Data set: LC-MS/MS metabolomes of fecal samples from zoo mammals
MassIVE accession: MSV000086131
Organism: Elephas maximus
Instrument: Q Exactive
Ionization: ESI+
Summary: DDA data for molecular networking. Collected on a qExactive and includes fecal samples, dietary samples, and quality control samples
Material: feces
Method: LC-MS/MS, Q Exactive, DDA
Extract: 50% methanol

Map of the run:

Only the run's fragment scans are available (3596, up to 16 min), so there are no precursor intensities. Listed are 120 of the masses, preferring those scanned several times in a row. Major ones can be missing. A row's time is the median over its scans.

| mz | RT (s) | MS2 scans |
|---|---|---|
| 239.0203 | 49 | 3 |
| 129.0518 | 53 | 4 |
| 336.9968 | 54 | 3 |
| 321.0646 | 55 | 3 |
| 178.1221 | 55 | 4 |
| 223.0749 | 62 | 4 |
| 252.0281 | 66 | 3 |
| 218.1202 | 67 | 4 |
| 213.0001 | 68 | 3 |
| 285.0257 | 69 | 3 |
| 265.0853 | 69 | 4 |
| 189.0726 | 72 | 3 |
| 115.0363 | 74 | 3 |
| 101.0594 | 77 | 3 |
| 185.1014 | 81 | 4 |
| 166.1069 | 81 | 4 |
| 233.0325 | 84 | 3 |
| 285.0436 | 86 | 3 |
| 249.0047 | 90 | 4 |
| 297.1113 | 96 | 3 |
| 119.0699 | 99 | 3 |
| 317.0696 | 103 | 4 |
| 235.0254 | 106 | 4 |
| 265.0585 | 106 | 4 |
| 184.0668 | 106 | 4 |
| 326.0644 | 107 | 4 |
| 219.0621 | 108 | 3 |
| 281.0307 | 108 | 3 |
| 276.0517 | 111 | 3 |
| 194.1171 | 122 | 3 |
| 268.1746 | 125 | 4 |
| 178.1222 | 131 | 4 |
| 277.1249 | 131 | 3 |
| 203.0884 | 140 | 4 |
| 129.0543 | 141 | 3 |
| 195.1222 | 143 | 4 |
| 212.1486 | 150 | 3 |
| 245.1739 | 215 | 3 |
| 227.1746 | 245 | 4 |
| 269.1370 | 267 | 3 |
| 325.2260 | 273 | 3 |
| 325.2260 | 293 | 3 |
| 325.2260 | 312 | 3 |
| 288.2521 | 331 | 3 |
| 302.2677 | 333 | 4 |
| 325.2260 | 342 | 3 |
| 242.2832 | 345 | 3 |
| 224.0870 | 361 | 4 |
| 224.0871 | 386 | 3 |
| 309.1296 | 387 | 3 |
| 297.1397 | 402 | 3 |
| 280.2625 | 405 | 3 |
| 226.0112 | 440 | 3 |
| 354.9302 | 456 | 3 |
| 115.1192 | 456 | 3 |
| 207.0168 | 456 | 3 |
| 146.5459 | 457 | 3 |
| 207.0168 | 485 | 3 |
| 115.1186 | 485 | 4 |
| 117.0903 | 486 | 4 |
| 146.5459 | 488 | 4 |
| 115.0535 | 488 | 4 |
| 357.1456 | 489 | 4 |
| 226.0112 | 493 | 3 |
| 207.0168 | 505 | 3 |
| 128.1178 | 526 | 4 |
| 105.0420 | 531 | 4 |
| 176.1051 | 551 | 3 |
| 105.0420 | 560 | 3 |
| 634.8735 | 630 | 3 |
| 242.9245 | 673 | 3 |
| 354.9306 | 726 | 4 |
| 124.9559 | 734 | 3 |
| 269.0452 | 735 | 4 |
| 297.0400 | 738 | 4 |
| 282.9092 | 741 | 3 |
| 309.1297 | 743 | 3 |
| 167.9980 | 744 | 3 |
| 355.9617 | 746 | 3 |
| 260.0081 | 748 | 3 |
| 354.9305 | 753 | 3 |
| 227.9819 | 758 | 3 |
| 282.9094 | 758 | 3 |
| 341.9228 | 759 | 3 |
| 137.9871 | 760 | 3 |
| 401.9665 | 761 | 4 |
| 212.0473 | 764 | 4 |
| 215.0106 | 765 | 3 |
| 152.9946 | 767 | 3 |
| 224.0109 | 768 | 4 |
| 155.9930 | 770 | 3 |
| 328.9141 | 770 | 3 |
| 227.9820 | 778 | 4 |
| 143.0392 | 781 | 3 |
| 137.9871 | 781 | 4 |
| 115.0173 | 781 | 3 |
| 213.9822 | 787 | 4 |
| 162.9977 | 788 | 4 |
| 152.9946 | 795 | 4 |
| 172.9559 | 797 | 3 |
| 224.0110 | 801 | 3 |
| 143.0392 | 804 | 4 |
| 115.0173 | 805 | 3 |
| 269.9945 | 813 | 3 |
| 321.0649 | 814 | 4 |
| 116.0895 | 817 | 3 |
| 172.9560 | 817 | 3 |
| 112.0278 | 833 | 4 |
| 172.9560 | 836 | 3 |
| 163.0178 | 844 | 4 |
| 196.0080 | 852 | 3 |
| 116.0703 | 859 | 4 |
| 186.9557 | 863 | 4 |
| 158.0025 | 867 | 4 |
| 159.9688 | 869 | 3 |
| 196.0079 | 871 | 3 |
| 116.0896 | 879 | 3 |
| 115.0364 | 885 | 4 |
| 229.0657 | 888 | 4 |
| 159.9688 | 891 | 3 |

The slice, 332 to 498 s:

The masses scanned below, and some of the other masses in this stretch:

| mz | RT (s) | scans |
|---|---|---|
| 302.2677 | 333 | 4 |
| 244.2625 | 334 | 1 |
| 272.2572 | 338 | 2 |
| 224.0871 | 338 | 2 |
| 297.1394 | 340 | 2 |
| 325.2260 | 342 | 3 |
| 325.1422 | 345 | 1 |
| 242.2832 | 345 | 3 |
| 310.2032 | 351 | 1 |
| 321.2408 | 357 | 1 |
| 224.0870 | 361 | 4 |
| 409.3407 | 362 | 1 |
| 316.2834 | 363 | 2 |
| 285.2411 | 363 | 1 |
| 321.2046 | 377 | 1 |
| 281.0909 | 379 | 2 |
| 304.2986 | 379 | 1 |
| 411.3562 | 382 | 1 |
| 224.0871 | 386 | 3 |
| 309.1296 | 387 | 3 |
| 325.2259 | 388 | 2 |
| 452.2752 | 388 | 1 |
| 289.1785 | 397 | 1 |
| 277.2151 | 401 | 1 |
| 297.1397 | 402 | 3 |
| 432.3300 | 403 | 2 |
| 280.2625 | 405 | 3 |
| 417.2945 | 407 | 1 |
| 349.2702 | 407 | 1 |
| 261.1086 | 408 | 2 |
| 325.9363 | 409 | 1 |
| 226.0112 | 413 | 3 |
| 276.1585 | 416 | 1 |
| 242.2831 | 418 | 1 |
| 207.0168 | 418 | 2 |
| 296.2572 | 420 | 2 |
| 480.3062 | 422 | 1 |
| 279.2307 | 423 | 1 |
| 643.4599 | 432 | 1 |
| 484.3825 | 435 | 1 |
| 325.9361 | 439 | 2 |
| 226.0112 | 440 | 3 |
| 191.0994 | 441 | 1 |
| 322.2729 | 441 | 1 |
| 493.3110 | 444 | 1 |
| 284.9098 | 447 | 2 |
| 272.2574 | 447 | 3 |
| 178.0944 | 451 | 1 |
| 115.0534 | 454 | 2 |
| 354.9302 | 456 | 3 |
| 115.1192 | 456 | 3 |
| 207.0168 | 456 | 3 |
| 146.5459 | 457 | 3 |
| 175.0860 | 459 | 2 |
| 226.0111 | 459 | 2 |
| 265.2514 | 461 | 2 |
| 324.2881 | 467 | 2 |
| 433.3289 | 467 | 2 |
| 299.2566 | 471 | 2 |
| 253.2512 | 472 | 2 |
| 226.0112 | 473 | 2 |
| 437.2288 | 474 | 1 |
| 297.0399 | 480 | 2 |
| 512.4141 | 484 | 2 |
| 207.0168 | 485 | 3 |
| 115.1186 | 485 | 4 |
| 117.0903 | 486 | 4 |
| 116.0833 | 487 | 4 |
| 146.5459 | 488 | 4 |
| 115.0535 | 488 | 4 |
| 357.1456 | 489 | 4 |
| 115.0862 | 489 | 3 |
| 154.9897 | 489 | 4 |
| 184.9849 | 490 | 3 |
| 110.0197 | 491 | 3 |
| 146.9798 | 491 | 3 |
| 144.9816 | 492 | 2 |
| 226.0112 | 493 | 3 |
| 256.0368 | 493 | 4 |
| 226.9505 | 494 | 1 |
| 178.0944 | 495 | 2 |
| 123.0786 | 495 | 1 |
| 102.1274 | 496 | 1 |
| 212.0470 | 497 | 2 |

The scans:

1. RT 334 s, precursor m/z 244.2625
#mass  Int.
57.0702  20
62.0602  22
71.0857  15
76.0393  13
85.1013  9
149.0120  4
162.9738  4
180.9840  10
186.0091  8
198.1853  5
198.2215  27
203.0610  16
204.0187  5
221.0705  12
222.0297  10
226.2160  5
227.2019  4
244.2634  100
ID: Likely formula C15H33NO ([M+H]+, ion C15H34NO+).

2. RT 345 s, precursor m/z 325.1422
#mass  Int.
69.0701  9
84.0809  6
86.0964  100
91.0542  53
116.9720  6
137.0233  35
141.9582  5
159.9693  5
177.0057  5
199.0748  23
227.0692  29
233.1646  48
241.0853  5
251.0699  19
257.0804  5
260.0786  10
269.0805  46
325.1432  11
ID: Losses from the precursor: C4H8 to 269.0805. Small ions: 91.0542 C7H7+, 86.0964 C5H12N+, 84.0809 C5H10N+, 69.0701 C5H9+. No formula scored well. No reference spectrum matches.

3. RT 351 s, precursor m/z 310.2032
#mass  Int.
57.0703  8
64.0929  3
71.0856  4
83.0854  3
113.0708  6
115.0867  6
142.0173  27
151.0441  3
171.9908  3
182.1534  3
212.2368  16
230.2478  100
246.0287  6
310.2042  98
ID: Likely formula C14H31NO4S ([M+H]+, ion C14H32NO4S+).
Annotated peaks: 310.2042: C14H32NO4S+ precursor; 230.2478: C14H32NO+ (SO3 lost); 212.2368: C14H30N+ (H2O4S lost); 142.0173: C2H8NO4S+; 71.0856: C5H11+; 57.0703: C4H9+

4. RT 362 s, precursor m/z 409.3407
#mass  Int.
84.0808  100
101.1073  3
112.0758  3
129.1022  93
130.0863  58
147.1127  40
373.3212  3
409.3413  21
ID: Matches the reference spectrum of FA 18:2 amide of lysine: C24H44N2O3, ion [M+H]+.
Annotated peaks: 409.3413: C24H45N2O3+ precursor; 373.3212: C24H41N2O+ (2 H2O lost); 147.1127: C6H15N2O2+; 130.0863: C6H12NO2+; 129.1022: C6H13N2O+; 112.0758: C6H10NO+; 101.1073: C5H13N2+; 84.0808: C5H10N+

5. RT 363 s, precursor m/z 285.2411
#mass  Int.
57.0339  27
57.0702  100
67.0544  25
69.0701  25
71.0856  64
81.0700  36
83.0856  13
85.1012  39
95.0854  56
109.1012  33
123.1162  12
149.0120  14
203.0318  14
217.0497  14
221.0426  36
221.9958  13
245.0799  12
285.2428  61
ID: Composition C17H33O3+; not identified further.
Annotated peaks: 285.2428: C17H33O3+ precursor; 123.1162: C9H15+; 109.1012: C8H13+; 95.0854: C7H11+; 85.1012: C6H13+; 83.0856: C6H11+; 81.0700: C6H9+; 71.0856: C5H11+; 69.0701: C5H9+; 67.0544: C5H7+; 57.0702: C4H9+; 57.0339: C3H5O+

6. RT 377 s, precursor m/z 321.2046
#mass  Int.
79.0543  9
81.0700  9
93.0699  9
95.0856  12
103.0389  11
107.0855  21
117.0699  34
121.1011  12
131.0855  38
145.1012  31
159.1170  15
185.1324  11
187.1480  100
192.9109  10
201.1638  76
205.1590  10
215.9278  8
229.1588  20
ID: Composition C19H29O4+; not identified further.
Annotated peaks: 229.1588: C16H21O+ (C3H8O3 lost); 205.1590: C14H21O+; 201.1638: C15H21+; 187.1480: C14H19+; 185.1324: C14H17+; 159.1170: C12H15+; 145.1012: C11H13+; 131.0855: C10H11+; 121.1011: C9H13+; 117.0699: C9H9+; 107.0855: C8H11+; 103.0389: C4H7O3+; 95.0856: C7H11+; 93.0699: C7H9+; 81.0700: C6H9+; 79.0543: C6H7+

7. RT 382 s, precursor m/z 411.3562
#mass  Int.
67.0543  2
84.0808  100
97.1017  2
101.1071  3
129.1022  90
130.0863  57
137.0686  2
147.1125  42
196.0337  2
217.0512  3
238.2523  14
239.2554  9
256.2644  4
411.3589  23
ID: Likely formula C24H46N2O3 ([M+H]+, ion C24H47N2O3+).
Annotated peaks: 411.3589: C24H47N2O3+ precursor; 238.2523: C16H32N+; 147.1125: C6H15N2O2+; 130.0863: C6H12NO2+; 129.1022: C6H13N2O+; 84.0808: C5H10N+

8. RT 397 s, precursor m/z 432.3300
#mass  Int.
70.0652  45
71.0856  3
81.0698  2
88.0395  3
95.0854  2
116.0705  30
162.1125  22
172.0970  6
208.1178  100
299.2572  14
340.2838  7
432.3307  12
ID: Ion formula probably C23H46NO6+.
Annotated peaks: 432.3307: C23H46NO6+ precursor; 340.2838: C20H38NO3+ (C3H8O3 lost); 299.2572: C18H35O3+; 208.1178: C8H18NO5+; 172.0970: C8H14NO3+; 162.1125: C7H16NO3+; 116.0705: C5H10NO2+; 70.0652: C4H8N+

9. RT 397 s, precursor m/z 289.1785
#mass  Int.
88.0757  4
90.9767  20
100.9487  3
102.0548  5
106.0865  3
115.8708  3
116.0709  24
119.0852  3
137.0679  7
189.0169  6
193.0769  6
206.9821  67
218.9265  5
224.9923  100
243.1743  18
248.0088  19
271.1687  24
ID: Losses from the precursor: H2O to 271.1687, CH2O2 to 243.1743. No formula scored well. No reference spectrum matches.

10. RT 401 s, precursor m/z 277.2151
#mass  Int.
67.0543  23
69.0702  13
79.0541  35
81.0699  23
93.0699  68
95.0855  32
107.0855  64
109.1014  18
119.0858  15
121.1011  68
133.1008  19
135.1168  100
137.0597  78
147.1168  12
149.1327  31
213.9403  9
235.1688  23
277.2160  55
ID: [M+H-H2O]+ of FA 18:3;O, C18H30O3; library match, given at the level the spectrum supports.
Annotated peaks: 277.2160: C18H29O2+ precursor; 235.1688: C15H23O2+ (C3H6 lost); 149.1327: C11H17+; 147.1168: C11H15+; 137.0597: C8H9O2+; 135.1168: C10H15+; 133.1008: C10H13+; 121.1011: C9H13+; 119.0858: C9H11+; 109.1014: C8H13+; 107.0855: C8H11+; 95.0855: C7H11+; 93.0699: C7H9+; 81.0699: C6H9+; 79.0541: C6H7+; 69.0702: C5H9+; 67.0543: C5H7+

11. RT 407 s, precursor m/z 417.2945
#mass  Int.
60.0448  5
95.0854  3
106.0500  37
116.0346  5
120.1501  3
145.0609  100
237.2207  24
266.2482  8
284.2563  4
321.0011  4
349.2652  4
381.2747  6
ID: Likely formula C21H40N2O6 ([M+H]+, ion C21H41N2O6+).
Annotated peaks: 381.2747: C21H37N2O4+ (2 H2O lost); 266.2482: C17H32NO+; 237.2207: C16H29O+; 145.0609: C5H9N2O3+; 116.0346: C4H6NO3+; 106.0500: C3H8NO3+; 60.0448: C2H6NO+
Possible structures for C21H40N2O6 [M+H]+ (probability): CCCCCCCCCCCCCC(O)CC(=O)NCC(=O)NC(CO)C(=O)O (in silico): 0.15; CC(C)CCCCCCCCCCC(O)CC(=O)NCC(=O)NC(CO)C(=O)O (in silico): 0.06; something else: 0.79

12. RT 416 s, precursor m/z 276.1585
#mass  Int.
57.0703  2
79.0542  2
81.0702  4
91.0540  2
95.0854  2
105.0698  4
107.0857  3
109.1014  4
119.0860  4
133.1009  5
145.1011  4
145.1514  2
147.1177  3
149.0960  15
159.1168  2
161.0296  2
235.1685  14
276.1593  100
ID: Composition C16H22NO3+; not identified further.
Annotated peaks: 276.1593: C16H22NO3+ precursor; 159.1168: C12H15+; 149.0960: C10H13O+; 147.1177: C11H15+; 145.1011: C11H13+; 133.1009: C10H13+; 119.0860: C9H11+; 109.1014: C8H13+; 107.0857: C8H11+; 105.0698: C8H9+; 95.0854: C7H11+; 91.0540: C7H7+; 81.0702: C6H9+; 79.0542: C6H7+; 57.0703: C4H9+

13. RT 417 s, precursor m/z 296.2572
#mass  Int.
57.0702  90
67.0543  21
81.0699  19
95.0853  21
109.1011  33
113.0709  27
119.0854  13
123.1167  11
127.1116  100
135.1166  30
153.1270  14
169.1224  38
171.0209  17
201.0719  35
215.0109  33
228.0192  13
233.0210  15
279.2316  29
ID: Composition C18H34NO2+; not identified further.
Annotated peaks: 279.2316: C18H31O2+ (NH3 lost); 169.1224: C10H17O2+; 153.1270: C10H17O+; 135.1166: C10H15+; 127.1116: C8H15O+; 123.1167: C9H15+; 119.0854: C9H11+; 109.1011: C8H13+; 95.0853: C7H11+; 81.0699: C6H9+; 67.0543: C5H7+; 57.0702: C4H9+

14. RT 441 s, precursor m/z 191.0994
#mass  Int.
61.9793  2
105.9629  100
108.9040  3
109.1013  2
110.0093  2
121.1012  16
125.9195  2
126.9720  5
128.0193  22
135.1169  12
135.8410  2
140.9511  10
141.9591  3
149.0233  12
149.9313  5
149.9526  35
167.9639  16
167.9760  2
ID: No formula scored well. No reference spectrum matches.

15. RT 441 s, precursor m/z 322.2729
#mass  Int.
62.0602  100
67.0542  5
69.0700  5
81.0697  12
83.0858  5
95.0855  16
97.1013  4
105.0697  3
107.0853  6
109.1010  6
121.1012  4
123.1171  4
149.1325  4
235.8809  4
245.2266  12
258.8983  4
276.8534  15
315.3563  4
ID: Lipid: NAE 18:3 (C20H35NO2, [M+H]+).
Annotated peaks: 245.2266: C18H29+ (C2H7NO2 lost); 123.1171: C9H15+; 109.1010: C8H13+; 107.0853: C8H11+; 95.0855: C7H11+; 83.0858: C6H11+; 81.0697: C6H9+; 69.0700: C5H9+; 67.0542: C5H7+; 62.0602: C2H8NO+

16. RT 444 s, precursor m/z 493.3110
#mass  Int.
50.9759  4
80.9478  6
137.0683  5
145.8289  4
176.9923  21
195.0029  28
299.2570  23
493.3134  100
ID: Composition C26H46NaO7+; not identified further. This ion alone may not settle the call.

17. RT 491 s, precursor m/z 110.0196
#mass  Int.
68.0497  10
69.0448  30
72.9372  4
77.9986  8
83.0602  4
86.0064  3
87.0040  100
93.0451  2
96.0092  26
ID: Likely inorganic or metal-containing ion. This scan alone may not settle the call.

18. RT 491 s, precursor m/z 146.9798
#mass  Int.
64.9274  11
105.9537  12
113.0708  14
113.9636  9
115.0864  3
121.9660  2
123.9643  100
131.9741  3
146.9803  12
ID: Likely inorganic or metal-containing ion.

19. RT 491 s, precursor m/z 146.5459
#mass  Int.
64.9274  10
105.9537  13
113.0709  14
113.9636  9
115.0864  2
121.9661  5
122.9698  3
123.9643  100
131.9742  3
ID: Likely inorganic or metal-containing ion.

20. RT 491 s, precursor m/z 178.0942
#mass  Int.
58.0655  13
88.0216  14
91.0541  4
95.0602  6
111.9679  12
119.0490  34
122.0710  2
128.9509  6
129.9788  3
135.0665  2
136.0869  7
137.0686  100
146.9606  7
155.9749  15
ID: Small ions: 136.0869 C7H10N3+, 95.0602 C5H7N2+, 58.0655 C3H8N+. No formula scored well. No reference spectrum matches.

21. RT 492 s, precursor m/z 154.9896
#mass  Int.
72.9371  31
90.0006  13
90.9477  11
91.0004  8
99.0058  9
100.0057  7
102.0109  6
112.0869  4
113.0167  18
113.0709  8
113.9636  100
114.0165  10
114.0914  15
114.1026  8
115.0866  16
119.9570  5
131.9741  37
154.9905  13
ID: Probably not a sample metabolite as such: iron adduct ion, FeC4H7N2O+.

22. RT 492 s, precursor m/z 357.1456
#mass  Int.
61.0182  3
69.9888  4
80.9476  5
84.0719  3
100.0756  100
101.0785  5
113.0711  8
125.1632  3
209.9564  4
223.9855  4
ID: Small ions: 113.0711 C5H9N2O+, 100.0756 C5H10NO+. No formula scored well. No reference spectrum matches.

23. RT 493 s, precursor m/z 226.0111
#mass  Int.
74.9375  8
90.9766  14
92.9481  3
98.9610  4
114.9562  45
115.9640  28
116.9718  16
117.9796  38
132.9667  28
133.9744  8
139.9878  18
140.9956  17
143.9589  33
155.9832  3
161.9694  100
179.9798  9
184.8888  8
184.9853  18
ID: Likely inorganic or metal-containing ion.

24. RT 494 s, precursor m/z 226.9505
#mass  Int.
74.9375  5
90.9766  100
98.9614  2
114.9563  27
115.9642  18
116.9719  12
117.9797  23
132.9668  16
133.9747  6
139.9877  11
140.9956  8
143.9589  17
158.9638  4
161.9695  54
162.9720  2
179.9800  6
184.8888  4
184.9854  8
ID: Likely salt cluster ion.

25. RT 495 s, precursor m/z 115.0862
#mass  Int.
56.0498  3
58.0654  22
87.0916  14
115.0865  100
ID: Tentatively 1,3-Dimethyl-2-imidazolidinone, CN1CCN(C)C1=O (C5H10N2O, [M+H]+).
Annotated peaks: 115.0865: C5H11N2O+ precursor; 87.0916: C4H11N2+ (CO lost); 58.0654: C3H8N+ (C2H3NO lost); 56.0498: C3H6N+ (C2H5NO lost)
Possible structures for C5H10N2O [M+H]+ (probability): 1,3-Dimethyl-2-imidazolidinone, CN1CCN(C)C1=O: 0.68; 1-methylpiperazin-2-one, CN1CCNCC1=O: 0.07; something else: 0.25

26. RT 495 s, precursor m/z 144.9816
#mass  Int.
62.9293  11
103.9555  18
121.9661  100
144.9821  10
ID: Likely inorganic or metal-containing ion.

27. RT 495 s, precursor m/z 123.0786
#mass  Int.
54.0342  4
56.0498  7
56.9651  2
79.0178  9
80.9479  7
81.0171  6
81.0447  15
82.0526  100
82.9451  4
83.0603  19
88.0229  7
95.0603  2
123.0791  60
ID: Small ions: 83.0603 C4H7N2+, 81.0447 C4H5N2+, 79.0178 C5H3O+, 56.0498 C3H6N+. No formula scored well. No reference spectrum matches.

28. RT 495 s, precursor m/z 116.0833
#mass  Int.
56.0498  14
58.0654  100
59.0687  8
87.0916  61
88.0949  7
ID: Small ions: 58.0654 C3H8N+, 56.0498 C3H6N+. No formula scored well. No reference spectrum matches.

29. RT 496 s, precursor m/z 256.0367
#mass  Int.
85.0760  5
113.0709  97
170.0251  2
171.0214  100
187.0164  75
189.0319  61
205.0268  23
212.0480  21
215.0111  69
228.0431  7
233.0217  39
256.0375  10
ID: Losses from the precursor: CO2 to 212.0480. Small ions: 113.0709 C5H9N2O+. No formula scored well. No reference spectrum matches.

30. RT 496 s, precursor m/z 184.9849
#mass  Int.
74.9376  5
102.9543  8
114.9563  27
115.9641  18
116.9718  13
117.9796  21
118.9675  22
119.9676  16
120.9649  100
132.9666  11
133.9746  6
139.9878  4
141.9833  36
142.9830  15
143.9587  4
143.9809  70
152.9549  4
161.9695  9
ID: Likely inorganic or metal-containing ion.

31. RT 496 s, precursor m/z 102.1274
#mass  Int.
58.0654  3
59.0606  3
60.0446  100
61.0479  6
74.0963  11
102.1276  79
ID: Composition C6H16N+; not identified further. Some main peaks are unassigned, so the spectrum may be mixed.

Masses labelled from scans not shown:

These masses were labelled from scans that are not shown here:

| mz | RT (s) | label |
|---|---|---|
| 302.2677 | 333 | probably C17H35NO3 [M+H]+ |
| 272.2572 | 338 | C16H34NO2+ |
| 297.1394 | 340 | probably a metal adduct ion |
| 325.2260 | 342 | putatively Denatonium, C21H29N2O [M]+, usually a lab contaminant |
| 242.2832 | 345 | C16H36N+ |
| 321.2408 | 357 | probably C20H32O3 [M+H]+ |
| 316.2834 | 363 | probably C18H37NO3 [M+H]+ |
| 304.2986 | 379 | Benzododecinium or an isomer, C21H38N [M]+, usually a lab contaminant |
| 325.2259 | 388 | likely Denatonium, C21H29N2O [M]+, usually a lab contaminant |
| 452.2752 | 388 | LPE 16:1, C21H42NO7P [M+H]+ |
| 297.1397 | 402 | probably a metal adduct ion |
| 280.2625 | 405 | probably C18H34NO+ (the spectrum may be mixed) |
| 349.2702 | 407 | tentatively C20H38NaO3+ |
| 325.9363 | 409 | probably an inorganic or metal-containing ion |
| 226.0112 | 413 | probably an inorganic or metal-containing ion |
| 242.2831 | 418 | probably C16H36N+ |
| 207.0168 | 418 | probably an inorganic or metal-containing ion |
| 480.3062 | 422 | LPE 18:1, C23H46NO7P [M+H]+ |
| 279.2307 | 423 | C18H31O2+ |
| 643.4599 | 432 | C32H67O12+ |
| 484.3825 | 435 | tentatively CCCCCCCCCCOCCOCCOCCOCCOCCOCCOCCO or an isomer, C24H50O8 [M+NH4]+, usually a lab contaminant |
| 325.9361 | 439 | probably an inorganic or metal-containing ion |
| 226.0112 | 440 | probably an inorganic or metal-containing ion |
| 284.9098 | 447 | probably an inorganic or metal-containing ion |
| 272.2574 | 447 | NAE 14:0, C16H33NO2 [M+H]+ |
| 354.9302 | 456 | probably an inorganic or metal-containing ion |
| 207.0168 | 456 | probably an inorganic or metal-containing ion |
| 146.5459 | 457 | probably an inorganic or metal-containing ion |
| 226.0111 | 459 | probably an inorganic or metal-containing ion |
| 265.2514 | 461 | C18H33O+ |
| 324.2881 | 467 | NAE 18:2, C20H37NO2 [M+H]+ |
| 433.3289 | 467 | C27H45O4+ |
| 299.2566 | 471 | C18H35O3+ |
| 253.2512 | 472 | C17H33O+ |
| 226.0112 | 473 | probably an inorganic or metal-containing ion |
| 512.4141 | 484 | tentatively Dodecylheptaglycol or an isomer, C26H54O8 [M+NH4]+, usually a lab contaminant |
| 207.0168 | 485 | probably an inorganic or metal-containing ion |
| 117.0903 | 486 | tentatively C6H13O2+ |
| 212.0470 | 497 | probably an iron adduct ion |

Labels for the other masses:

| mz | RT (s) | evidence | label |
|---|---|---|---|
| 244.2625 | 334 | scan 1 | probably C15H33NO [M+H]+ |
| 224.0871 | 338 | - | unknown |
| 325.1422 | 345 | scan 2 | unknown |
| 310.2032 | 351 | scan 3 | probably C14H31NO4S [M+H]+ |
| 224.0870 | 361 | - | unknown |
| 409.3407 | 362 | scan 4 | putatively FA 18:2 amide of lysine, C24H44N2O3 [M+H]+ |
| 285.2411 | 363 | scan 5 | C17H33O3+ |
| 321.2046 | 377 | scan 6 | C19H29O4+ |
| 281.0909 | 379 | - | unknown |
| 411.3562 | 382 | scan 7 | probably C24H46N2O3 [M+H]+ |
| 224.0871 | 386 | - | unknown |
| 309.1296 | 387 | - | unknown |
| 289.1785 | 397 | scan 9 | unknown |
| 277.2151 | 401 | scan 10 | putatively FA 18:3;O, C18H30O3 [M+H-H2O]+ |
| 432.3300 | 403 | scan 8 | tentatively C23H46NO6+ |
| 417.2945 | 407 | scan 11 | probably C21H40N2O6 [M+H]+ |
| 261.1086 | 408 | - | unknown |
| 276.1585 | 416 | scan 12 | C16H22NO3+ |
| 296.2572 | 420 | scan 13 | C18H34NO2+ |
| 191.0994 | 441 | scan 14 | unknown |
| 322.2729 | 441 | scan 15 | NAE 18:3, C20H35NO2 [M+H]+ |
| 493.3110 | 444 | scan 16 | probably C26H46NaO7+ |
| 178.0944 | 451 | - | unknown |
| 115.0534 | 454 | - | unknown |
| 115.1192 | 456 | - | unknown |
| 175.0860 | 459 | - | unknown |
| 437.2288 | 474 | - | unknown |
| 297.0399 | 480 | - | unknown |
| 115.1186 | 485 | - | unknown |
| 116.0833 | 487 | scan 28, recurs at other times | unknown (perhaps background, or a peak's tail) |
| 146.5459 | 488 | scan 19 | probably an inorganic or metal-containing ion |
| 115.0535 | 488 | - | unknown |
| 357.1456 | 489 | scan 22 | unknown |
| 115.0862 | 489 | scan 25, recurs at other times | tentatively 1,3-Dimethyl-2-imidazolidinone, C5H10N2O [M+H]+ (perhaps background, or a peak's tail) |
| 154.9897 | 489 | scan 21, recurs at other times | probably an iron adduct ion (perhaps background, or a peak's tail) |
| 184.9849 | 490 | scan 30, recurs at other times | probably an inorganic or metal-containing ion (perhaps background, or a peak's tail) |
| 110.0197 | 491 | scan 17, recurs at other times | probably an inorganic or metal-containing ion (perhaps background, or a peak's tail) |
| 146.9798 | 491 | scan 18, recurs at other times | probably an inorganic or metal-containing ion (perhaps background, or a peak's tail) |
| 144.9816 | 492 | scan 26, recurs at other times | probably an inorganic or metal-containing ion (perhaps background, or a peak's tail) |
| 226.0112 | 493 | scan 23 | probably an inorganic or metal-containing ion |
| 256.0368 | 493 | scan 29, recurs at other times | unknown (perhaps background, or a peak's tail) |
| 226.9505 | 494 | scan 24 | probably a salt cluster ion |
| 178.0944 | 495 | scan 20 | unknown |
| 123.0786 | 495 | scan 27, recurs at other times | unknown (perhaps background, or a peak's tail) |
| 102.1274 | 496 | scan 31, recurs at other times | probably C6H16N+ (the spectrum may be mixed) (perhaps background, or a peak's tail) |